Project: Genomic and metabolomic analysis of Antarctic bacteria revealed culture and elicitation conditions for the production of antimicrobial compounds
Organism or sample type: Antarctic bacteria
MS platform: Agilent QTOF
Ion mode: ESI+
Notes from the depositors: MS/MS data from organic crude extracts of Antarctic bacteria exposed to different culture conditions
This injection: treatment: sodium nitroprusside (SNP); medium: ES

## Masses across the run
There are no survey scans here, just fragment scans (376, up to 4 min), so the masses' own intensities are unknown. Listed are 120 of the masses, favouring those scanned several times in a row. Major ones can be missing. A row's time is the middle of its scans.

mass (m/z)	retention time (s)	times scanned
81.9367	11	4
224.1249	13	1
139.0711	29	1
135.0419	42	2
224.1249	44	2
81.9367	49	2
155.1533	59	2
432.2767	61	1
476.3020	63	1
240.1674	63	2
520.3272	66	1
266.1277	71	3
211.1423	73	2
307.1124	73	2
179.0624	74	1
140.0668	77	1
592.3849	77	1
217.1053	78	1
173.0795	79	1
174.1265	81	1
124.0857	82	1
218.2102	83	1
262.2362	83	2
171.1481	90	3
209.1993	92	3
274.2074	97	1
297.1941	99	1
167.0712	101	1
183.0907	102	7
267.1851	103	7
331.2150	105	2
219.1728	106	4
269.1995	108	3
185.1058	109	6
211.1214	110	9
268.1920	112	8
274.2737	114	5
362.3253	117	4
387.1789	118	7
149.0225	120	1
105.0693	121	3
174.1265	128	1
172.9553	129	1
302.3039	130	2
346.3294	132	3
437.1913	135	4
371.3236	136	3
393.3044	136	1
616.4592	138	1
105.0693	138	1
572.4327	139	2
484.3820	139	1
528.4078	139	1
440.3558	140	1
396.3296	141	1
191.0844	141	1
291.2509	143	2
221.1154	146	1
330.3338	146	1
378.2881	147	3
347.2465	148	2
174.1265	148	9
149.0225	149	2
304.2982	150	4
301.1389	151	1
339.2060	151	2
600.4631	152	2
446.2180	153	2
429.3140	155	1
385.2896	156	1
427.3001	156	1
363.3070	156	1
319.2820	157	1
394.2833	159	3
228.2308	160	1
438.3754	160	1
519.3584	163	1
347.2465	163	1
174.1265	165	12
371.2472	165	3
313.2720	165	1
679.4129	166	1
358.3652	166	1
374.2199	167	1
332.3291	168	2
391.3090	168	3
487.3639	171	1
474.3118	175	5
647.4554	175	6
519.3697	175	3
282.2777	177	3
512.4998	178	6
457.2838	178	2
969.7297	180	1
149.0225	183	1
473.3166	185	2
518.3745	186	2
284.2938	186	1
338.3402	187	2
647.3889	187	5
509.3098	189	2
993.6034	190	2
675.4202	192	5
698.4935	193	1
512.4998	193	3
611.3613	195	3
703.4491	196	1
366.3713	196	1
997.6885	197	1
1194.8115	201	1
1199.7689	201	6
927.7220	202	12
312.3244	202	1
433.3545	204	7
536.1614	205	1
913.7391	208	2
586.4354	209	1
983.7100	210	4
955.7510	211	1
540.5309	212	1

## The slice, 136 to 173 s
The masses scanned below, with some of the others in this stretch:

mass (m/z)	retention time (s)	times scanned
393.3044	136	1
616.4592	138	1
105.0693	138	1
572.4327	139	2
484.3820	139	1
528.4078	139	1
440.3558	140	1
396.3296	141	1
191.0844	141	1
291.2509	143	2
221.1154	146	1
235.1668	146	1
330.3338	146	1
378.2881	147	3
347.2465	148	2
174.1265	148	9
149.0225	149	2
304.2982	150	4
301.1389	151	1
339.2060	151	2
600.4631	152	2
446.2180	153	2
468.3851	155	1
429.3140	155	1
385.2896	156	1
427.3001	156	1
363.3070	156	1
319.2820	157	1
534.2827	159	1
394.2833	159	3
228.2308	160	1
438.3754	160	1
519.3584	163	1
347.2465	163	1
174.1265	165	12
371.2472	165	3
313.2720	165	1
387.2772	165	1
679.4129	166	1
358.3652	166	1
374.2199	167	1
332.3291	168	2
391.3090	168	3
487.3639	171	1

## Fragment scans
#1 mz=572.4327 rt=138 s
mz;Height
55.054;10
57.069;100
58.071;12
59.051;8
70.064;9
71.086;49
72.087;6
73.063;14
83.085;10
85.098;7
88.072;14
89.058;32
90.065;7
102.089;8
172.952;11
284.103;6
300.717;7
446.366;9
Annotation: [M+NH4]+ of C28H58O10; a weak lead is CCCCCCCCCCOCCOCCOCCOCCOCCOCCOCCOCCOCCO or something close to it. Estimated probability 0.55. Likely class: Organooxygen compounds.
Peak formulas, by exact mass: 89.058 C4H9O2+; 83.085 C6H11+; 71.086 C5H11+; 57.069 C4H9+; 55.054 C4H7+

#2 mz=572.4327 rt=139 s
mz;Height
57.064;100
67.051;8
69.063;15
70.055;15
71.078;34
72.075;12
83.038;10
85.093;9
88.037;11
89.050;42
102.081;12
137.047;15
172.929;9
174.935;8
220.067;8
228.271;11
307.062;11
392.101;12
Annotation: Ion formula C28H62NO10+; adduct and structure open. This scan alone may not settle the call. Much of the strong signal is not assigned to this ion.

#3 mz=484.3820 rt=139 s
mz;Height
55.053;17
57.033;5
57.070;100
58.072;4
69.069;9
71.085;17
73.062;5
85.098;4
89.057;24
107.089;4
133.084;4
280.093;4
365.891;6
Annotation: C24H54NO8+; most likely C24H50O8 as [M+NH4]+. No structure assigned. Estimated probability 0.89. Likely class: Organooxygen compounds. This scan alone may not settle the call.
Peak formulas, by exact mass: 71.085 C5H11+; 69.069 C5H9+; 57.070 C4H9+; 57.033 C3H5O+; 55.053 C4H7+
Chance of each structure for C24H50O8 [M+NH4]+: CCCCCCCCCCOCCOCCOCCOCCOCCOCCOCCO (39%); other (61%)

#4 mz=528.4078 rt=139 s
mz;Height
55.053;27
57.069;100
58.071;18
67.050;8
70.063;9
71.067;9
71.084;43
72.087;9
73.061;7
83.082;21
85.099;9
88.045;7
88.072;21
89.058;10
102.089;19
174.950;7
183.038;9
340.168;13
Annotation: C26H58NO9+; most likely C26H54O9 as [M+NH4]+. No structure assigned. Estimated probability 0.75.
Peak formulas, by exact mass: 71.084 C5H11+; 57.069 C4H9+; 55.053 C4H7+
Chance of each structure for C26H54O9 [M+NH4]+: CCCCCCCCCCOCCOCCOCCOCCOCCOCCOCCOCCO (41%); other (59%)

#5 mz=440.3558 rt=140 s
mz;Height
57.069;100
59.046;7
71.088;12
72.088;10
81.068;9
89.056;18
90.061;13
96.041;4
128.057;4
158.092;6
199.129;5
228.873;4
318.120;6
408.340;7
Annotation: [M+NH4]+ of C22H46O7; a weak lead is CCCCCCCCCCOCCOCCOCCOCCOCCOCCO or something close to it. This scan alone may not settle the call. Estimated probability 0.65.
Peak formulas, by exact mass: 57.069 C4H9+

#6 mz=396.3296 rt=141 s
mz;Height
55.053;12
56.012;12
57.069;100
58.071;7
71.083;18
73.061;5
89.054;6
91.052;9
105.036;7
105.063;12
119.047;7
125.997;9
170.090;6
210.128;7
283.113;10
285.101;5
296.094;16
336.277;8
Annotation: C20H46NO6+; most likely C20H42O6 as [M+NH4]+. No structure assigned. Estimated probability 0.72. Likely class: Organooxygen compounds. This scan alone may not settle the call.
Peak formulas, by exact mass: 57.069 C4H9+; 55.053 C4H7+
Chance of each structure for C20H42O6 [M+NH4]+: 2-[2-[2-[2-(2-decoxyethoxy)ethoxy]ethoxy]ethoxy]ethanol, CCCCCCCCCCOCCOCCOCCOCCOCCO (27%); CCCCCCC(C)CCOCCOCCOCCOCCOCCO (4%); other (69%)

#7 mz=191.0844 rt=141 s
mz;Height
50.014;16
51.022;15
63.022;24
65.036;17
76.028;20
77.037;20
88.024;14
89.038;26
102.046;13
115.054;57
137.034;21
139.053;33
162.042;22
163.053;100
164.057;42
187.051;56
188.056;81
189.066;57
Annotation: Tentative composition C15H11+. Much of the strong signal is not assigned to this ion.

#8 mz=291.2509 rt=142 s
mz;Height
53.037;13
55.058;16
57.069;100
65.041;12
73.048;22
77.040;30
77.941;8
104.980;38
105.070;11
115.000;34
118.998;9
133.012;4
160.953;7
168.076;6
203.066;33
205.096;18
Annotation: Tentative composition C16H35O4+. This scan alone may not settle the call. Much of the strong signal is not assigned to this ion.

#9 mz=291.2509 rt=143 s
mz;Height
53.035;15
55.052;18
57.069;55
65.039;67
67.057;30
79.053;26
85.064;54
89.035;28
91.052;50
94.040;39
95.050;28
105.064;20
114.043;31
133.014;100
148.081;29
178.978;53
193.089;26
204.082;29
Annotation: Tentative composition C16H35O4+. This scan alone may not settle the call. Much of the strong signal is not assigned to this ion.

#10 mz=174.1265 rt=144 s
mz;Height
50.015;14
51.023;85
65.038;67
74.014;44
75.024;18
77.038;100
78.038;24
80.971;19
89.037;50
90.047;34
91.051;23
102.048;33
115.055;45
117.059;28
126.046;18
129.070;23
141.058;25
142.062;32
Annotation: Ion formula C12H16N+; adduct and structure open. This scan alone may not settle the call. Estimated probability 0.98.
Peak formulas, by exact mass: 129.070 C10H9+ loss of C2H7N; 115.055 C9H7+ loss of C3H9N; 89.037 C7H5+ loss of C5H11N; 77.038 C6H5+ loss of C6H11N; 65.038 C5H5+; 51.023 C4H3+

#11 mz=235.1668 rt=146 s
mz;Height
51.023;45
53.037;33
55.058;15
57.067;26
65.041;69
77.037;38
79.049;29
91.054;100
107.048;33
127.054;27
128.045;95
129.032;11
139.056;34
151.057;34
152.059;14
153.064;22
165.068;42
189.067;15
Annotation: Tentative composition C15H23O2+. Much of the strong signal is not assigned to this ion.

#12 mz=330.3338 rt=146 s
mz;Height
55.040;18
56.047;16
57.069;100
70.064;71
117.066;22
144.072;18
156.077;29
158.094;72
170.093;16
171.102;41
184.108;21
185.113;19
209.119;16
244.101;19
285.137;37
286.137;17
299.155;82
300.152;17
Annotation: Ion formula C20H44NO2+; adduct and structure open. This scan alone may not settle the call. Much of the strong signal is not assigned to this ion.

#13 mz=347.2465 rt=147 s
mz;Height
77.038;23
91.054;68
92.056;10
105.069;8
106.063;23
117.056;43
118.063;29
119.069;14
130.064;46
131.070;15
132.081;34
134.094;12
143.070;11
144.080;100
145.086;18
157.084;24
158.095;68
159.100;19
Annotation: Tentative composition C24H31N2+. Estimated probability 0.57.
Peak formulas, by exact mass: 158.095 C11H12N+; 144.080 C10H10N+; 132.081 C9H10N+; 130.064 C9H8N+; 106.063 C7H8N+; 105.069 C8H9+; 91.054 C7H7+; 77.038 C6H5+
Chance of each structure for C24H30N2 [M+H]+: CC1=CC(C)(C)Nc2ccc(C3(C)CC(C)(C)Nc4ccccc43)cc21 (16%); other (84%)

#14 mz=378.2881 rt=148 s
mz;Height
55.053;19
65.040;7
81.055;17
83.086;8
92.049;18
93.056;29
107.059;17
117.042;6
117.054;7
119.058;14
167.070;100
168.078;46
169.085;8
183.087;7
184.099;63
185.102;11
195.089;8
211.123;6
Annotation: Small ions: 117.054 C5H9O3+, 83.086 C6H11+, 55.053 C4H7+.

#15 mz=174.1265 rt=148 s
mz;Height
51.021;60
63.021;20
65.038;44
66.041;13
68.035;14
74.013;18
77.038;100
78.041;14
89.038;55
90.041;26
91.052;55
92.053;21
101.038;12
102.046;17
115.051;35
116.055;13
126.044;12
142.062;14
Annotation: Ion formula C12H16N+; adduct and structure open. This scan alone may not settle the call. Estimated probability 0.97.
Peak formulas, by exact mass: 101.038 C8H5+ loss of C4H11N; 89.038 C7H5+ loss of C5H11N; 77.038 C6H5+ loss of C6H11N; 65.038 C5H5+; 51.021 C4H3+

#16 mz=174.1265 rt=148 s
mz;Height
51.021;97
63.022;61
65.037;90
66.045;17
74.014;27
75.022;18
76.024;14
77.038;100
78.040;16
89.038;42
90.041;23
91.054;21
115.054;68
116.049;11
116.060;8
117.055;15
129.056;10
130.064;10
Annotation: Tentatively 2,2,4-Trimethyl-1,2-dihydroquinoline, CC1=CC(C)(C)Nc2ccccc21 (C12H15N, [M+H]+). Estimated probability 0.55.
Peak formulas, by exact mass: 130.064 C9H8N+ loss of C3H8; 116.049 C8H6N+ loss of C4H10; 115.054 C9H7+ loss of C3H9N; 91.054 C7H7+ loss of C5H9N; 89.038 C7H5+ loss of C5H11N; 77.038 C6H5+ loss of C6H11N; 65.037 C5H5+; 63.022 C5H3+; 51.021 C4H3+
Chance of each structure for C12H15N [M+H]+: 2,2,4-Trimethyl-1,2-dihydroquinoline, CC1=CC(C)(C)Nc2ccccc21 (55%); other (45%)

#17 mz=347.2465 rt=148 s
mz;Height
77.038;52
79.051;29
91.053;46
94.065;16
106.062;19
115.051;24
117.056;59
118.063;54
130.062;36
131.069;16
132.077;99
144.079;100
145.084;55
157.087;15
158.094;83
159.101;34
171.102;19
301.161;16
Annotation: No confident match or formula.

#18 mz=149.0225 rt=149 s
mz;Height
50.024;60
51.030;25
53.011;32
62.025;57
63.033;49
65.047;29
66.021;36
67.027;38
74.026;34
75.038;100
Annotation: Tentative composition C8H5O3+. This scan alone may not settle the call. Much of the strong signal is not assigned to this ion.

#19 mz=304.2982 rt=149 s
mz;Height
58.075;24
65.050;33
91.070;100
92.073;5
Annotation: Ion formula C21H38N+; adduct and structure open. Much of the strong signal is not assigned to this ion.

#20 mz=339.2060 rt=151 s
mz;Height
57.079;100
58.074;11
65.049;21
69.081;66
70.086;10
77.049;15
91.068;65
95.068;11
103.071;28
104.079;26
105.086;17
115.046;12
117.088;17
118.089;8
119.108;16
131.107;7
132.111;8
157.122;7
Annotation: Tentative composition C21H27N2O2+. This scan alone may not settle the call. Much of the strong signal is not assigned to this ion.

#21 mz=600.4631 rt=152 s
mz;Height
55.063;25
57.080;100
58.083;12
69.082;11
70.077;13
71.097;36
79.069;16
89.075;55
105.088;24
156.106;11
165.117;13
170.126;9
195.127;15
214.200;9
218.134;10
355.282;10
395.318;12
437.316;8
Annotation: Ion formula C30H66NO10+; adduct and structure open. This scan alone may not settle the call. Much of the strong signal is not assigned to this ion.

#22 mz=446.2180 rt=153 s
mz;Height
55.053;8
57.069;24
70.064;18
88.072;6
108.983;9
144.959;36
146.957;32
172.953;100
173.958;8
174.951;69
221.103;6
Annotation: Small ions: 70.064 C4H8N+, 57.069 C4H9+, 55.053 C4H7+.

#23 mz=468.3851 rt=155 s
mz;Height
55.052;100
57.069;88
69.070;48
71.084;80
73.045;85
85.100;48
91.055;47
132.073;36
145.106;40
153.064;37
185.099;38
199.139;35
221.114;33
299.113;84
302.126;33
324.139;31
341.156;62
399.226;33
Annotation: Tentative composition C24H54NO7+. This scan alone may not settle the call. Much of the strong signal is not assigned to this ion.

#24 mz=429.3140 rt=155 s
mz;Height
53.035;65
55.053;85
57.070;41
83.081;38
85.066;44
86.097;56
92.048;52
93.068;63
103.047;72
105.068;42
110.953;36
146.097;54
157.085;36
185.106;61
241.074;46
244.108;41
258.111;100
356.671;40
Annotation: Small ions: 146.097 C10H12N+, 86.097 C5H12N+, 85.066 C5H9O+, 57.070 C4H9+, 55.053 C4H7+.

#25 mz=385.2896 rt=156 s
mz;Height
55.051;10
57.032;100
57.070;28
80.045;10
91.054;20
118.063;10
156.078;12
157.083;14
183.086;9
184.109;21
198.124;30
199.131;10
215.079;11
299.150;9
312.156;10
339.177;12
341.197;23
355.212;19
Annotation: [M+Na]+ of C20H42O5; a weak lead is 3,6,9,12-Tetraoxatetracosan-1-ol, CCCCCCCCCCCCOCCOCCOCCOCCO or something close to it. This ion alone may not settle the call. Estimated probability 0.63.
Peak formulas, by exact mass: 157.083 C6H14NaO3+; 91.054 C7H7+; 57.070 C4H9+; 57.032 C3H5O+

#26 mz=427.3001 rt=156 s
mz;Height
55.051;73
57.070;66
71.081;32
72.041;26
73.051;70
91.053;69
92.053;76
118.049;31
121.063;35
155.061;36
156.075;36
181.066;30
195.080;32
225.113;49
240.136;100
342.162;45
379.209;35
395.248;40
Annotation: Small ions: 118.049 C4H8NO3+, 57.070 C4H9+.

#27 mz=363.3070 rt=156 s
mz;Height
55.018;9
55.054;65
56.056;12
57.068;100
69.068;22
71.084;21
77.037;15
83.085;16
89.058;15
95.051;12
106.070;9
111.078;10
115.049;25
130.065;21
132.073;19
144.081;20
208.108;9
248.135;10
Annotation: Comes out with scan 25, and the two masses fit one molecule, C20H42O5, as [M+Na]+ there and [M+H]+ here. [M+H]+ of C20H42O5; a weak lead is 3,6,9,12-Tetraoxatetracosan-1-ol, CCCCCCCCCCCCOCCOCCOCCOCCO or something close to it. This scan alone may not settle the call. Estimated probability 0.67.
Peak formulas, by exact mass: 83.085 C6H11+; 77.037 C6H5+; 71.084 C5H11+; 69.068 C5H9+; 57.068 C4H9+; 55.054 C4H7+; 55.018 C3H3O+
Chance of each structure for C20H42O5 [M+H]+: 3,6,9,12-Tetraoxatetracosan-1-ol, CCCCCCCCCCCCOCCOCCOCCOCCO (38%); other (62%)

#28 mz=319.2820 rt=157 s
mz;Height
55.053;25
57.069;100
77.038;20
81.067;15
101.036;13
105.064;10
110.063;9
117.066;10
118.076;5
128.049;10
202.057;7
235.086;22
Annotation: Formula candidates: C18H39O4+ 0.32. Small ions: 105.064 C3H9N2O2+, 57.069 C4H9+, 55.053 C4H7+.

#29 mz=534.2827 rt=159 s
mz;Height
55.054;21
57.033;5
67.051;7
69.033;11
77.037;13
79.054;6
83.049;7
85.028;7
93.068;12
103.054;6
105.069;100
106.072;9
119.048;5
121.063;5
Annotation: Formula candidates: C27H45NNaO6S+ 0.12. Small ions: 103.054 C8H7+, 85.028 C4H5O2+, 55.054 C4H7+.

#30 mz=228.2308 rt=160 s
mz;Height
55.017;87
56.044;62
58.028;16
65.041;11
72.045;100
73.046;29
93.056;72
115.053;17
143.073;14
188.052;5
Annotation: Ion formula C14H30NO+; adduct and structure open. This scan alone may not settle the call.

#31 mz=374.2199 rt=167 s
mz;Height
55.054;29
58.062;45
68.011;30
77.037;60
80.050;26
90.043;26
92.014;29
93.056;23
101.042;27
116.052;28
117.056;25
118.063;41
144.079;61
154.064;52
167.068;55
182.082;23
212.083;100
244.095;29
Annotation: C24H28N3O+; most likely C24H27N3O as [M+H]+. No structure assigned. This scan alone may not settle the call. Estimated probability 0.86.
Peak formulas, by exact mass: 212.083 C12H10N3O+; 154.064 C11H8N+; 144.079 C10H10N+; 118.063 C8H8N+; 80.050 C5H6N+; 77.037 C6H5+; 55.054 C4H7+

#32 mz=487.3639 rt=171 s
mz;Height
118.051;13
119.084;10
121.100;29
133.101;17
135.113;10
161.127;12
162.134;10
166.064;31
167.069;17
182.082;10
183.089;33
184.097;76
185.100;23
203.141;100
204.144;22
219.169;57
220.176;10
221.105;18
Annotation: Tentative composition C33H47N2O+. This scan alone may not settle the call. Much of the strong signal is not assigned to this ion.

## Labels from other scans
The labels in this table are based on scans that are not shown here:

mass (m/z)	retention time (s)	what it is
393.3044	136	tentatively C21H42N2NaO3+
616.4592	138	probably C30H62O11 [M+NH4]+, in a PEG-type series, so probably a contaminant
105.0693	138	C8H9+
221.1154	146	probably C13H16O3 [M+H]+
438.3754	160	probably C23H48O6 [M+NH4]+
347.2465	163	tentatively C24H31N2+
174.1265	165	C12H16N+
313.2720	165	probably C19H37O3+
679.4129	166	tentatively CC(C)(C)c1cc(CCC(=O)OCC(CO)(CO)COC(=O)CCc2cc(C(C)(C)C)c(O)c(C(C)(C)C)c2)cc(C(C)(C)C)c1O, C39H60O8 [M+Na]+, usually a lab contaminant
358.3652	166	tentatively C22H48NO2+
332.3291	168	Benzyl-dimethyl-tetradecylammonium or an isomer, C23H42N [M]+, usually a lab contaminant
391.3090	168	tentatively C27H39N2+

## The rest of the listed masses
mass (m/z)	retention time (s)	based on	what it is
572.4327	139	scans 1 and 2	tentatively CCCCCCCCCCOCCOCCOCCOCCOCCOCCOCCOCCOCCO or an isomer, C28H58O10 [M+NH4]+, usually a lab contaminant
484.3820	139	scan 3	probably C24H50O8 [M+NH4]+, in a PEG-type series, so probably a contaminant
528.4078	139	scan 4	probably C26H54O9 [M+NH4]+, in a PEG-type series, so probably a contaminant
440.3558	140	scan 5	tentatively CCCCCCCCCCOCCOCCOCCOCCOCCOCCO or an isomer, C22H46O7 [M+NH4]+, usually a lab contaminant
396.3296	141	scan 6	probably C20H42O6 [M+NH4]+, in a PEG-type series, so probably a contaminant
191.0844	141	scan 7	tentatively C15H11+ (the spectrum may be mixed)
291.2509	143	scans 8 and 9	tentatively C16H35O4+ (the spectrum may be mixed)
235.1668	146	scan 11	tentatively C15H23O2+ (the spectrum may be mixed)
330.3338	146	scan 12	probably C20H44NO2+ (the spectrum may be mixed)
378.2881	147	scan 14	unknown
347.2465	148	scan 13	tentatively C24H31N2+
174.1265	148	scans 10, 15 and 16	tentatively 2,2,4-Trimethyl-1,2-dihydroquinoline, C12H15N [M+H]+, usually a lab contaminant
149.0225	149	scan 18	tentatively C8H5O3+ (the spectrum may be mixed)
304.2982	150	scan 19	probably C21H38N+ (the spectrum may be mixed)
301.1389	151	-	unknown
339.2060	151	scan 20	tentatively C21H27N2O2+ (the spectrum may be mixed)
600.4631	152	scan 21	probably C30H66NO10+ (the spectrum may be mixed)
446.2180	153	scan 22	unknown
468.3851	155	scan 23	tentatively C24H54NO7+ (the spectrum may be mixed)
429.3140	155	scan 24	unknown
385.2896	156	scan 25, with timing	probably [M+Na]+ of the molecule that gives 363.3070 (tentatively 3,6,9,12-Tetraoxatetracosan-1-ol or an isomer), usually a lab contaminant
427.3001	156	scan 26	unknown
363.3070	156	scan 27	tentatively 3,6,9,12-Tetraoxatetracosan-1-ol or an isomer, C20H42O5 [M+H]+, usually a lab contaminant
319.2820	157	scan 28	unknown
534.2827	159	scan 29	unknown
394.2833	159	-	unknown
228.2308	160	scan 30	probably C14H30NO+
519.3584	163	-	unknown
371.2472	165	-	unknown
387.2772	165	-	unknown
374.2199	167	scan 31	probably C24H27N3O [M+H]+
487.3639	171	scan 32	tentatively C33H47N2O+ (the spectrum may be mixed)

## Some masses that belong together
- At 156 s, 2 masses probably come from one molecule, tentatively 3,6,9,12-Tetraoxatetracosan-1-ol or an isomer (C20H42O5), usually a lab contaminant: 363.3070 [M+H]+ and 385.2896 [M+Na]+.